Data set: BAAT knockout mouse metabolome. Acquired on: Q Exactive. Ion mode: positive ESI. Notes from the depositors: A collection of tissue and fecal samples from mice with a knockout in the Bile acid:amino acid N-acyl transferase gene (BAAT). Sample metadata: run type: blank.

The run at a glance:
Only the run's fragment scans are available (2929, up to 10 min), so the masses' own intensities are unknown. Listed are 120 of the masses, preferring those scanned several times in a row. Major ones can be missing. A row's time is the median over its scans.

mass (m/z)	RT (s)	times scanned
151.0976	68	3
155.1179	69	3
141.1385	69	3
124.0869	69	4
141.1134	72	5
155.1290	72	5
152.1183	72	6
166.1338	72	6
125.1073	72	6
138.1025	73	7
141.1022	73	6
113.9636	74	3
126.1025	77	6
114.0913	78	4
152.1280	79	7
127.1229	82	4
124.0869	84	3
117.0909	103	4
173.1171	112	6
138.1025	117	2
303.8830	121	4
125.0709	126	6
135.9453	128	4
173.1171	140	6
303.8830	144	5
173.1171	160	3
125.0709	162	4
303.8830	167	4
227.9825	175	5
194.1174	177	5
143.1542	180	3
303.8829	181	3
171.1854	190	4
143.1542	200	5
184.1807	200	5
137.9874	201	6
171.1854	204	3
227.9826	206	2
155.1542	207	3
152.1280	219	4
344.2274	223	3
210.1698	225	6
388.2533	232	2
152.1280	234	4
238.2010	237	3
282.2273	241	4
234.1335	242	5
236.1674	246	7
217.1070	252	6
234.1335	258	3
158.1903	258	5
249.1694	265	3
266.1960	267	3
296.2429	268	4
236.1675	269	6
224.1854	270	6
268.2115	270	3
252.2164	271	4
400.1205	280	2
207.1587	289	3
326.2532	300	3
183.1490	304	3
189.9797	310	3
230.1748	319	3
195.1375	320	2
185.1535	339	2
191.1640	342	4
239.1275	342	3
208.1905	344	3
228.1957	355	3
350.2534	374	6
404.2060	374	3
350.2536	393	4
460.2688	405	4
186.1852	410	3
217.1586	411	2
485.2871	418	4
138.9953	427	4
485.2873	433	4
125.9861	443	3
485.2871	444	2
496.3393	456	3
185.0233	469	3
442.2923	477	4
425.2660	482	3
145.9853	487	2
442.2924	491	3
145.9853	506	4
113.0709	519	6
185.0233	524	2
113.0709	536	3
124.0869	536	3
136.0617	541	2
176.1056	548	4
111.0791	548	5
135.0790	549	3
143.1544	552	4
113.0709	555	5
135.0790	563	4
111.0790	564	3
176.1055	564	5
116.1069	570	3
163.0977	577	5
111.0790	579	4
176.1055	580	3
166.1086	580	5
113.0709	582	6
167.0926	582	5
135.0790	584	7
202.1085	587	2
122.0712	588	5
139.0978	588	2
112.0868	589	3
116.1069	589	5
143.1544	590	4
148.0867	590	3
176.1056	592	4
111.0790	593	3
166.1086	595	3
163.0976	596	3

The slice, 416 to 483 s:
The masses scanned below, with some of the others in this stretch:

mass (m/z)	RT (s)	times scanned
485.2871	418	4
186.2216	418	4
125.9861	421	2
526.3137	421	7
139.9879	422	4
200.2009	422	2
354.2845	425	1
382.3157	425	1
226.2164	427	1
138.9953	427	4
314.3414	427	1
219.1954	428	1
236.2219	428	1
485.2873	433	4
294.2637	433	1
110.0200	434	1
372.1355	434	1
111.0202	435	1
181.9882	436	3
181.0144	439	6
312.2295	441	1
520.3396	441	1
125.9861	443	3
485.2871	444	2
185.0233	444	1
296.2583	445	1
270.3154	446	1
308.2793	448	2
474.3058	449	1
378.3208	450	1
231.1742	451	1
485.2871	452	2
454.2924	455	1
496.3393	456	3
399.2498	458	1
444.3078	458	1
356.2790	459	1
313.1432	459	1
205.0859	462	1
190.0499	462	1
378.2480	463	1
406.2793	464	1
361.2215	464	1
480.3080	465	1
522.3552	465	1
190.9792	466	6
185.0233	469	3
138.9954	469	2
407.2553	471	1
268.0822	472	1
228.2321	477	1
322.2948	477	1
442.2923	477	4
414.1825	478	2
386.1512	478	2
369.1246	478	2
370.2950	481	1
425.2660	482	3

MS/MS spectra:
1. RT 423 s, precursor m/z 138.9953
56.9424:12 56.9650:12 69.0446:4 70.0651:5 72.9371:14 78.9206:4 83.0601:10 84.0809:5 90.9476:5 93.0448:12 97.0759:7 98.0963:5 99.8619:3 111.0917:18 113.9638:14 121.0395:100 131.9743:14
Reads as inorganic or metal-containing ion. This scan alone may not settle the call.

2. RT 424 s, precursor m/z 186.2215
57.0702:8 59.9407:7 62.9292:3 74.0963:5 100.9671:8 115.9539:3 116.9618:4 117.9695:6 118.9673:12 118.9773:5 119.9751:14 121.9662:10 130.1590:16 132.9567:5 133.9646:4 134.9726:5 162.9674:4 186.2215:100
Composition C12H28N+; not identified further.

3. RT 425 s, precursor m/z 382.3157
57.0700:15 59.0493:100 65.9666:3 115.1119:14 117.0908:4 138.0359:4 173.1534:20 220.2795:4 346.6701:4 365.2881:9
C19H44NO6+; most likely C19H40O6 as [M+NH4]+. No structure assigned. Class: Organooxygen compounds.
Peak formulas, by exact mass: 57.0700: C4H9+ | 59.0493: C3H7O+ | 115.1119: C7H15O+ | 173.1534: C10H21O2+ | 365.2881: C19H41O6+ (NH3 lost)
Candidates for C19H40O6 [M+NH4]+, with the chance of each: 5,8,11,14-tetramethyl-4,7,10,13,16-pentaoxaicosan-2-ol, CCCCOCC(C)OCC(C)OCC(C)OCC(C)OCC(C)O: 21% | CCCCOC(C)COC(C)COC(C)COC(C)COC(C)CO: 10% | CC(C)COC(C)COC(C)COC(C)COC(C)COC(C)CO: 6% | something else: 63%

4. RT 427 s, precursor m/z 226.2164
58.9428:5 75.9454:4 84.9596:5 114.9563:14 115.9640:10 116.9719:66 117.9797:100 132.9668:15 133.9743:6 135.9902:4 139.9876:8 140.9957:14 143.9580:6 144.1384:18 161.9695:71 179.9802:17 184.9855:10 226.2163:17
Tentative composition C14H28NO+. Another ion of the same compound would help confirm this. Much of the strong signal is not assigned to this ion.

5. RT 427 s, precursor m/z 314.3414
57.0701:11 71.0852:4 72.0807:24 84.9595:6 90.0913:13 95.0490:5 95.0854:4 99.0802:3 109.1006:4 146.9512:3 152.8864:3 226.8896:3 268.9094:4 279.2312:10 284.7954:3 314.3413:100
Composition C20H44NO+; not identified further.
Peak formulas, by exact mass: 57.0701: C4H9+ | 71.0852: C5H11+ | 72.0807: C4H10N+ | 90.0913: C4H12NO+ | 95.0854: C7H11+ | 99.0802: C6H11O+ | 109.1006: C8H13+ | 314.3413: precursor
Candidates for C20H44NO [M]+, with the chance of each: hexadecyl-(2-hydroxyethyl)-dimethylazanium, CCCCCCCCCCCCCCCC[N+](C)(C)CCO: 25% | something else: 75%

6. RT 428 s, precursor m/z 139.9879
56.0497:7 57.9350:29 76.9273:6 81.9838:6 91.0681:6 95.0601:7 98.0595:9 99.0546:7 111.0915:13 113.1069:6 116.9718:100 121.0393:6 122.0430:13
Reads as inorganic or metal-containing ion. This scan alone may not settle the call.

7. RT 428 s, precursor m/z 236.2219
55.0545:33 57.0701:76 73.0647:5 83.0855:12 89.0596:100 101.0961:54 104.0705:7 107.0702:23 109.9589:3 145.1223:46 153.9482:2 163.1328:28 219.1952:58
[M+NH4]+ of C12H26O3, probably 1-[2-(2-butoxyethoxy)ethoxy]butane, CCCCOCCOCCOCCCC. Class: Organooxygen compounds.
Peak formulas, by exact mass: 55.0545: C4H7+ | 57.0701: C4H9+ (piece *CCCC) | 73.0647: C4H9O+ (piece *OCCCC) | 83.0855: C6H11+ | 101.0961: C6H13O+ (piece *CCOCCCC) | 107.0702: C4H11O3+ | 163.1328: C8H19O3+ (piece *OCCOCCOCCCC) | 219.1952: C12H27O3+ (NH3 lost)
Candidates for C12H26O3 [M+NH4]+, with the chance of each: 1-[2-(2-butoxyethoxy)ethoxy]butane, CCCCOCCOCCOCCCC: 78% | something else: 22%

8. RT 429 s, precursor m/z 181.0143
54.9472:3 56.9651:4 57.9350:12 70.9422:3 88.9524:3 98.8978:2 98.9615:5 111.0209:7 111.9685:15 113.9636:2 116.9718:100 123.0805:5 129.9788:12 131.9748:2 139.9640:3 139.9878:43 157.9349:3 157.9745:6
Reads as inorganic or metal-containing ion.

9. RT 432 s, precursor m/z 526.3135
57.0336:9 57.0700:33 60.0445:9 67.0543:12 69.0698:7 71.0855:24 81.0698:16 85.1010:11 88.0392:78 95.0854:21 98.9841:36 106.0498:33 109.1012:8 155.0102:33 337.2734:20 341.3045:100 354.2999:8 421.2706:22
A weak lead: LPS 18:0, C24H48NO9P, [M+H]+.
Peak formulas, by exact mass: 57.0336: C3H5O+ | 57.0700: C4H9+ | 60.0445: C2H6NO+ | 67.0543: C5H7+ | 69.0698: C5H9+ | 71.0855: C5H11+ | 81.0698: C6H9+ | 85.1010: C6H13+ | 88.0392: C3H6NO2+ | 95.0854: C7H11+ | 98.9841: H4O4P+ | 106.0498: C3H8NO3+ | 109.1012: C8H13+ | 155.0102: C3H8O5P+ | 337.2734: C21H37O3+ | 341.3045: C21H41O3+ | 354.2999: C21H40NO3+ | 421.2706: C21H42O6P+

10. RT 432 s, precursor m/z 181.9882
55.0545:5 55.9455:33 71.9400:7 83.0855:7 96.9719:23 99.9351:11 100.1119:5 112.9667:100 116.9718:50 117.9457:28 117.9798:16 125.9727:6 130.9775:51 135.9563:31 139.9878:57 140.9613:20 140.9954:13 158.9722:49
Reads as inorganic or metal-containing ion.

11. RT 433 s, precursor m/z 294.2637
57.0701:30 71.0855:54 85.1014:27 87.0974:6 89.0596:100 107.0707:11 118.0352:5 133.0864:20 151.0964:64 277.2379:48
[M+NH4]+ of C15H32O4; best candidate, uncertain: 2-[2-(2-nonoxyethoxy)ethoxy]ethanol, CCCCCCCCCOCCOCCOCCO. Class: Organooxygen compounds.
Peak formulas, by exact mass: 57.0701: C4H9+ | 71.0855: C5H11+ | 85.1014: C6H13+ | 107.0707: C4H11O3+ | 151.0964: C6H15O4+ | 277.2379: C15H33O4+ (NH3 lost)
Candidates for C15H32O4 [M+NH4]+, with the chance of each: 2-[2-(2-nonoxyethoxy)ethoxy]ethanol, CCCCCCCCCOCCOCCOCCO: 52% | 2-[2-[2-(7-methyloctoxy)ethoxy]ethoxy]ethanol, CC(C)CCCCCCOCCOCCOCCO: 3% | something else: 45%

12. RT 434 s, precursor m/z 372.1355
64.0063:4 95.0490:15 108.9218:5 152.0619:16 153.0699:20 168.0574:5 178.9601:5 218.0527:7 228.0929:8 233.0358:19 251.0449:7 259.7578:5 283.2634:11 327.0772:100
Losses from the precursor: C2H7N to 327.0772. By mass alone: 95.0490 C6H7O+. Ranked ion formulas (unconfirmed): C19H19FN3O4+ 0.46; C21H23ClNO3+ 0.17. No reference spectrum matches.

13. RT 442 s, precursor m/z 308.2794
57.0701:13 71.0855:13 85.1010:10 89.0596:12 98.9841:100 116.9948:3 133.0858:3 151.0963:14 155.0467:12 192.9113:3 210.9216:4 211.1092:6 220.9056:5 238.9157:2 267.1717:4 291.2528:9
C16H38NO4+; most likely C16H34O4 as [M+NH4]+. No structure assigned. Much of the strong signal is not assigned to this ion.

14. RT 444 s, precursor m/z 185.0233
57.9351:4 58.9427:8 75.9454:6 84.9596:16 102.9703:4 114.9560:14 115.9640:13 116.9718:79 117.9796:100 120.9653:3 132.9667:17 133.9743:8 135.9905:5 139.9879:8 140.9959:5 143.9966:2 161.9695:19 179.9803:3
Reads as inorganic or metal-containing ion.

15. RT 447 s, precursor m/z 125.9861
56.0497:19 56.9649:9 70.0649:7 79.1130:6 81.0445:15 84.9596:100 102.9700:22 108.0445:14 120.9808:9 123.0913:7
Likely calcium adduct ion: CaC3H4NO2+.

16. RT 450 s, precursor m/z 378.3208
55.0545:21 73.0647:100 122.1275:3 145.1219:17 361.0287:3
Composition C20H44NO5+; not identified further.
Peak formulas, by exact mass: 55.0545: C4H7+ | 73.0647: C4H9O+ | 145.1219: C8H17O2+
Candidates, with the chance of each: 1,6,11,16,21-pentaoxacyclopentacosane, C1CCOCCCCOCCCCOCCCCOCCCCOC1 as [M+NH4]+: 49% | 4-[4-[4-[4-(4-aminobutoxy)butoxy]butoxy]butoxy]butan-1-ol, NCCCCOCCCCOCCCCOCCCCOCCCCO as [M+H]+: 6% | something else: 45%

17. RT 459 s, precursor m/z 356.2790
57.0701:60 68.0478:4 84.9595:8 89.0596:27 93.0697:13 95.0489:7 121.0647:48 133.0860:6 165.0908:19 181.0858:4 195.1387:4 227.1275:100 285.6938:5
Composition C20H38NO4+; not identified further. Class: Benzene and substituted derivatives.
Peak formulas, by exact mass: 57.0701: C4H9+ | 93.0697: C7H9+ | 95.0489: C6H7O+ | 121.0647: C8H9O+ | 165.0908: C10H13O2+ | 227.1275: C12H19O4+

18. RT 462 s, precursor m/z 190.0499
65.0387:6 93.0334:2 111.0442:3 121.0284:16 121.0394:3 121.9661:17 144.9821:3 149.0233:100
Composition C10H8NO3+; not identified further.
Peak formulas, by exact mass: 65.0387: C5H5+ | 121.0284: C7H5O2+ (C3H3NO lost) | 149.0233: C8H5O3+ (C2H3N lost)

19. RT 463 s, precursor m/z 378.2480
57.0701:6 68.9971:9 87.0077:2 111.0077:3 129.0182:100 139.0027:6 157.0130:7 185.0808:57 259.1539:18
[M+NH4]+, C18H32O7, CCCCOC(=O)CC(O)(CC(=O)OCCCC)C(=O)OCCCC, Tributyl citrate [level 2].
Peak formulas, by exact mass: 57.0701: C4H9+ (piece *CCCC) | 68.9971: C3HO2+ | 87.0077: C3H3O3+ | 111.0077: C5H3O3+ | 129.0182: C5H5O4+ | 157.0130: C6H5O5+ | 185.0808: C9H13O4+ | 259.1539: C13H23O5+

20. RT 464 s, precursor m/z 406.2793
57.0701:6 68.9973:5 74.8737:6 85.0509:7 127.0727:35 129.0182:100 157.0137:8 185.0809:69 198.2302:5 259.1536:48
C20H40NO7+; most likely C20H36O7 as [M+NH4]+. No structure assigned. Class: Carboxylic acids and derivatives.
Peak formulas, by exact mass: 57.0701: C4H9+ | 68.9973: C3HO2+ | 129.0182: C5H5O4+ | 157.0137: C6H5O5+ | 185.0809: C9H13O4+ | 259.1536: C13H23O5+
Candidates for C20H36O7 [M+NH4]+, with the chance of each: CCCCCCOC(=O)C(O)(CC(=O)OCCCC)CC(=O)OCCCC: 28% | CCCCCCOC(=O)CC(O)(CC(=O)OCCCC)C(=O)OCCCC (in silico): 15% | tributyl 2-ethoxypropane-1,2,3-tricarboxylate, CCCCOC(=O)CC(CC(=O)OCCCC)(OCC)C(=O)OCCCC: 4% | something else: 53%

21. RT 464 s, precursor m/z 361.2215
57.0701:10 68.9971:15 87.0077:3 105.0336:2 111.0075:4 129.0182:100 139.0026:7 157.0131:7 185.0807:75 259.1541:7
Appears at about the same time as scan 19, and together they fit one molecule, C18H32O7, as [M+NH4]+ there and [M+H]+ here. Neutral formula C18H32O7 ([M+H]+); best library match Tributyl citrate, SMILES C(=O)(CC(O)(CC(=O)OCCCC)C(=O)OCCCC)OCCCC. Belongs to Organic acids and derivatives / Carboxylic acids and derivatives.
Peak formulas, by exact mass: 57.0701: C4H9+ (piece *CCCC) | 68.9971: C3HO2+ | 87.0077: C3H3O3+ | 111.0075: C5H3O3+ | 129.0182: C5H5O4+ | 157.0131: C6H5O5+ | 185.0807: C9H13O4+

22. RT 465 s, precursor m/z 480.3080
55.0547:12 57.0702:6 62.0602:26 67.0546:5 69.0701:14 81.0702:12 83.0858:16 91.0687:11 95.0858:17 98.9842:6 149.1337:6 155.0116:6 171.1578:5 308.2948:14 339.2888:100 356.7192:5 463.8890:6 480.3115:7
Level 3: LPE 18:1 | C23H46NO7P | [M+H]+.
Peak formulas, by exact mass: 55.0547: C4H7+ | 57.0702: C4H9+ | 62.0602: C2H8NO+ | 67.0546: C5H7+ | 69.0701: C5H9+ | 81.0702: C6H9+ | 83.0858: C6H11+ | 95.0858: C7H11+ | 98.9842: H4O4P+ | 308.2948: C20H38NO+ | 339.2888: C21H39O3+ | 480.3115: precursor

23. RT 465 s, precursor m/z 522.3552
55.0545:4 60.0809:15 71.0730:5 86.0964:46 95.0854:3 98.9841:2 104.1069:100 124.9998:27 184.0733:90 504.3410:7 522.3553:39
lysophosphatidylcholine; LPC 18:1; C26H52NO7P; [M+H]+.
Peak formulas, by exact mass: 60.0809: C3H10N+ | 86.0964: C5H12N+ | 104.1069: C5H14NO+ | 124.9998: C2H6O4P+ | 184.0733: C5H15NO4P+ | 522.3553: precursor

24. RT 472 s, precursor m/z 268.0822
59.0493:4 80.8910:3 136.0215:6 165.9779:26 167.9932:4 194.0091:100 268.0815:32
C13H18NOS2+; most likely C13H17NOS2 as [M+H]+. No structure assigned.
Peak formulas, by exact mass: 136.0215: C7H6NS+ | 165.9779: C7H4NS2+ | 167.9932: C7H6NS2+ | 194.0091: C9H8NS2+ (C4H10O lost) | 268.0815: precursor

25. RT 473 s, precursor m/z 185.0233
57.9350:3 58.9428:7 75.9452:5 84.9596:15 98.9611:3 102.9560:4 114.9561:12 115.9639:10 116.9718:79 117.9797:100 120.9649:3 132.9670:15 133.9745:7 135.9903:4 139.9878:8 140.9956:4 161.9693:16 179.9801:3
Reads as inorganic or metal-containing ion.

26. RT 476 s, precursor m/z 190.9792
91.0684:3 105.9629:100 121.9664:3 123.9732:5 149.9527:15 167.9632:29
Reads as inorganic or metal-containing ion.

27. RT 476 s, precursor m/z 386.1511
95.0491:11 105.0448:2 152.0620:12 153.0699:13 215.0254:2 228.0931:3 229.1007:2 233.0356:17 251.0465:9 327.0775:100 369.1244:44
C21H25NO4P+; most likely C21H21O4P as [M+NH4]+. No structure assigned. Class: Organic phosphoric acids and derivatives.
Peak formulas, by exact mass: 95.0491: C6H7O+ | 153.0699: C12H9+ | 233.0356: C12H10O3P+ | 251.0465: C12H12O4P+ | 327.0775: C18H16O4P+ (C3H9N lost) | 369.1244: C21H22O4P+ (NH3 lost)
Candidates for C21H21O4P [M+NH4]+, with the chance of each: 2-Isopropylphenyl diphenyl phosphate, CC(C)c1ccccc1OP(=O)(Oc1ccccc1)Oc1ccccc1: 18% | diphenyl (4-propan-2-ylphenyl) phosphate, CC(C)c1ccc(OP(=O)(Oc2ccccc2)Oc2ccccc2)cc1: 5% | something else: 77%

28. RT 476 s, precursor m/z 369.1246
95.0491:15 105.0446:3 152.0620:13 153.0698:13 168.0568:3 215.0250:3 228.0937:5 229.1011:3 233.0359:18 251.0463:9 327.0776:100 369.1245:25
Comes out with scan 27, and the two masses fit one molecule, C21H21O4P, as [M+NH4]+ there and [M+H]+ here. So this ion is probably C21H22O4P+.
Peak formulas, by exact mass: 95.0491: C6H7O+ | 152.0620: C12H8+• | 153.0698: C12H9+ | 233.0359: C12H10O3P+ | 251.0463: C12H12O4P+ | 327.0776: C18H16O4P+ (C3H6 lost) | 369.1245: precursor

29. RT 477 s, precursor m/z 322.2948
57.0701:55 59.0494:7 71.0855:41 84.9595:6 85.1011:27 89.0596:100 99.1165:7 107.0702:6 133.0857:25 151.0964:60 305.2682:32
Likely 2-[2-(2-undecoxyethoxy)ethoxy]ethanol, CCCCCCCCCCCOCCOCCOCCO or a close isomer (C17H36O4, [M+NH4]+). Class: Organooxygen compounds.
Peak formulas, by exact mass: 57.0701: C4H9+ | 59.0494: C3H7O+ | 71.0855: C5H11+ | 85.1011: C6H13+ | 99.1165: C7H15+ | 107.0702: C4H11O3+ | 151.0964: C6H15O4+ | 305.2682: C17H37O4+ (NH3 lost)

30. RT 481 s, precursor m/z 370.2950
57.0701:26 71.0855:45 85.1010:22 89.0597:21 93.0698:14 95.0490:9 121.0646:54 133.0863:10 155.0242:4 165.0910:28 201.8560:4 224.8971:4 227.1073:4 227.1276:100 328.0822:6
C21H40NO4+; most likely C21H36O4 as [M+NH4]+. No structure assigned. Class: Phenol ethers.
Peak formulas, by exact mass: 57.0701: C4H9+ | 71.0855: C5H11+ | 85.1010: C6H13+ | 93.0698: C7H9+ | 95.0490: C6H7O+ | 121.0646: C8H9O+ | 165.0910: C10H13O2+ | 227.1276: C12H19O4+

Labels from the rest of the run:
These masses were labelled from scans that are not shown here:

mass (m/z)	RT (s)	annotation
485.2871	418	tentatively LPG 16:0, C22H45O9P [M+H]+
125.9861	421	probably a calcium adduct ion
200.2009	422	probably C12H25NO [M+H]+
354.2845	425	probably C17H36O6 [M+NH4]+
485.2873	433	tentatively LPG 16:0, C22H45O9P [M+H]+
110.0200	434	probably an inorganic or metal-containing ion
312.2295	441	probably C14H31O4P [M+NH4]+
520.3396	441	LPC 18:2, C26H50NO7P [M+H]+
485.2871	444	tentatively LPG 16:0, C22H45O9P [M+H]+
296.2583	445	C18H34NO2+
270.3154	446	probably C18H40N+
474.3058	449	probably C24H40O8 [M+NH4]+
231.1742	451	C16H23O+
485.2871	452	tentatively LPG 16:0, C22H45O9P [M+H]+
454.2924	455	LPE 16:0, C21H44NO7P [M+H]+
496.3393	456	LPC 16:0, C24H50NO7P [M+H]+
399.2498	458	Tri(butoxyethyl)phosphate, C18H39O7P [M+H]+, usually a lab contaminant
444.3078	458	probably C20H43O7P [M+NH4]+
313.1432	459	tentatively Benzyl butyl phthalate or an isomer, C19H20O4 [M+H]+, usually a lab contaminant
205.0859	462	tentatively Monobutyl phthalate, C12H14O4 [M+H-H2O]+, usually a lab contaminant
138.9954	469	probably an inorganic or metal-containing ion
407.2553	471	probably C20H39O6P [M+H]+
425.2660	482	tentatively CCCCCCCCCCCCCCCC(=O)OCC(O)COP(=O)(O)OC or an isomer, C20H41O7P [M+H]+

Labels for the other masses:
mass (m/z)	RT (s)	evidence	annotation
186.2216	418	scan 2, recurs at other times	probably C12H28N+ (perhaps background, or a peak's tail)
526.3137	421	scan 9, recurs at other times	tentatively LPS 18:0, C24H48NO9P [M+H]+ (perhaps background, or a peak's tail)
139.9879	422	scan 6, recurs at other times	probably an inorganic or metal-containing ion (perhaps background, or a peak's tail)
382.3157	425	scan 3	probably C19H40O6 [M+NH4]+
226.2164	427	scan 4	tentatively C14H28NO+ (the spectrum may be mixed)
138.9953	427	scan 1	probably an inorganic or metal-containing ion
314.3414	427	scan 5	C20H44NO+
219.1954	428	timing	probably [M+H]+ of the molecule that gives 236.2219 (likely 1-[2-(2-butoxyethoxy)ethoxy]butane), usually a lab contaminant
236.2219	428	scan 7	likely 1-[2-(2-butoxyethoxy)ethoxy]butane, C12H26O3 [M+NH4]+, usually a lab contaminant
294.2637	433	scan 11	tentatively 2-[2-(2-nonoxyethoxy)ethoxy]ethanol, C15H32O4 [M+NH4]+, usually a lab contaminant
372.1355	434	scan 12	no label
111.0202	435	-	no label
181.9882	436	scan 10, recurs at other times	probably an inorganic or metal-containing ion (perhaps background, or a peak's tail)
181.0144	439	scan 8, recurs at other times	probably an inorganic or metal-containing ion (perhaps background, or a peak's tail)
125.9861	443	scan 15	probably a calcium adduct ion
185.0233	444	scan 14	probably an inorganic or metal-containing ion
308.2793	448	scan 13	probably C16H34O4 [M+NH4]+ (the spectrum may be mixed)
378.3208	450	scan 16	C20H44NO5+
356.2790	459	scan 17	C20H38NO4+
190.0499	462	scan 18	C10H8NO3+
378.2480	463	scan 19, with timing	probably [M+NH4]+ of the molecule that gives 361.2215 (putatively Tributyl citrate), usually a lab contaminant
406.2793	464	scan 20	probably C20H36O7 [M+NH4]+
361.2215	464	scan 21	putatively Tributyl citrate, C18H32O7 [M+H]+, usually a lab contaminant
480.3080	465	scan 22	LPE 18:1, C23H46NO7P [M+H]+
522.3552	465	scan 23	LPC 18:1, C26H52NO7P [M+H]+
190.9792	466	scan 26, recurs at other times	probably an inorganic or metal-containing ion (perhaps background, or a peak's tail)
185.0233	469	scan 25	probably an inorganic or metal-containing ion
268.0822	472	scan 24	probably C13H17NOS2 [M+H]+
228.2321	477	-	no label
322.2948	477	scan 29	likely 2-[2-(2-undecoxyethoxy)ethoxy]ethanol or an isomer, C17H36O4 [M+NH4]+, usually a lab contaminant
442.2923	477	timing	probably [M+NH4]+ of the molecule that gives 425.2660 (tentatively CCCCCCCCCCCCCCCC(=O)OCC(O)COP(=O)(O)OC or an isomer)
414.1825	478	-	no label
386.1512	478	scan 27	probably C21H21O4P [M+NH4]+
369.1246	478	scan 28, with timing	probably [M+H]+ of the molecule that gives 386.1512 (C21H21O4P)
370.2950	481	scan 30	probably C21H36O4 [M+NH4]+

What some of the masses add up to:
- At 428 s, 2 masses probably come from one molecule, likely 1-[2-(2-butoxyethoxy)ethoxy]butane (C12H26O3), usually a lab contaminant: 236.2219 [M+NH4]+ and 219.1954 [M+H]+.
- At 464 s, 2 masses probably come from one molecule, putatively Tributyl citrate (C18H32O7), usually a lab contaminant: 361.2215 [M+H]+ and 378.2480 [M+NH4]+.
- At 478 s, 2 masses probably come from one molecule, C21H21O4P: 386.1512 [M+NH4]+ and 369.1246 [M+H]+.
- At 482 s, 2 masses probably come from one molecule, tentatively CCCCCCCCCCCCCCCC(=O)OCC(O)COP(=O)(O)OC or an isomer (C20H41O7P): 425.2660 [M+H]+ and 442.2923 [M+NH4]+.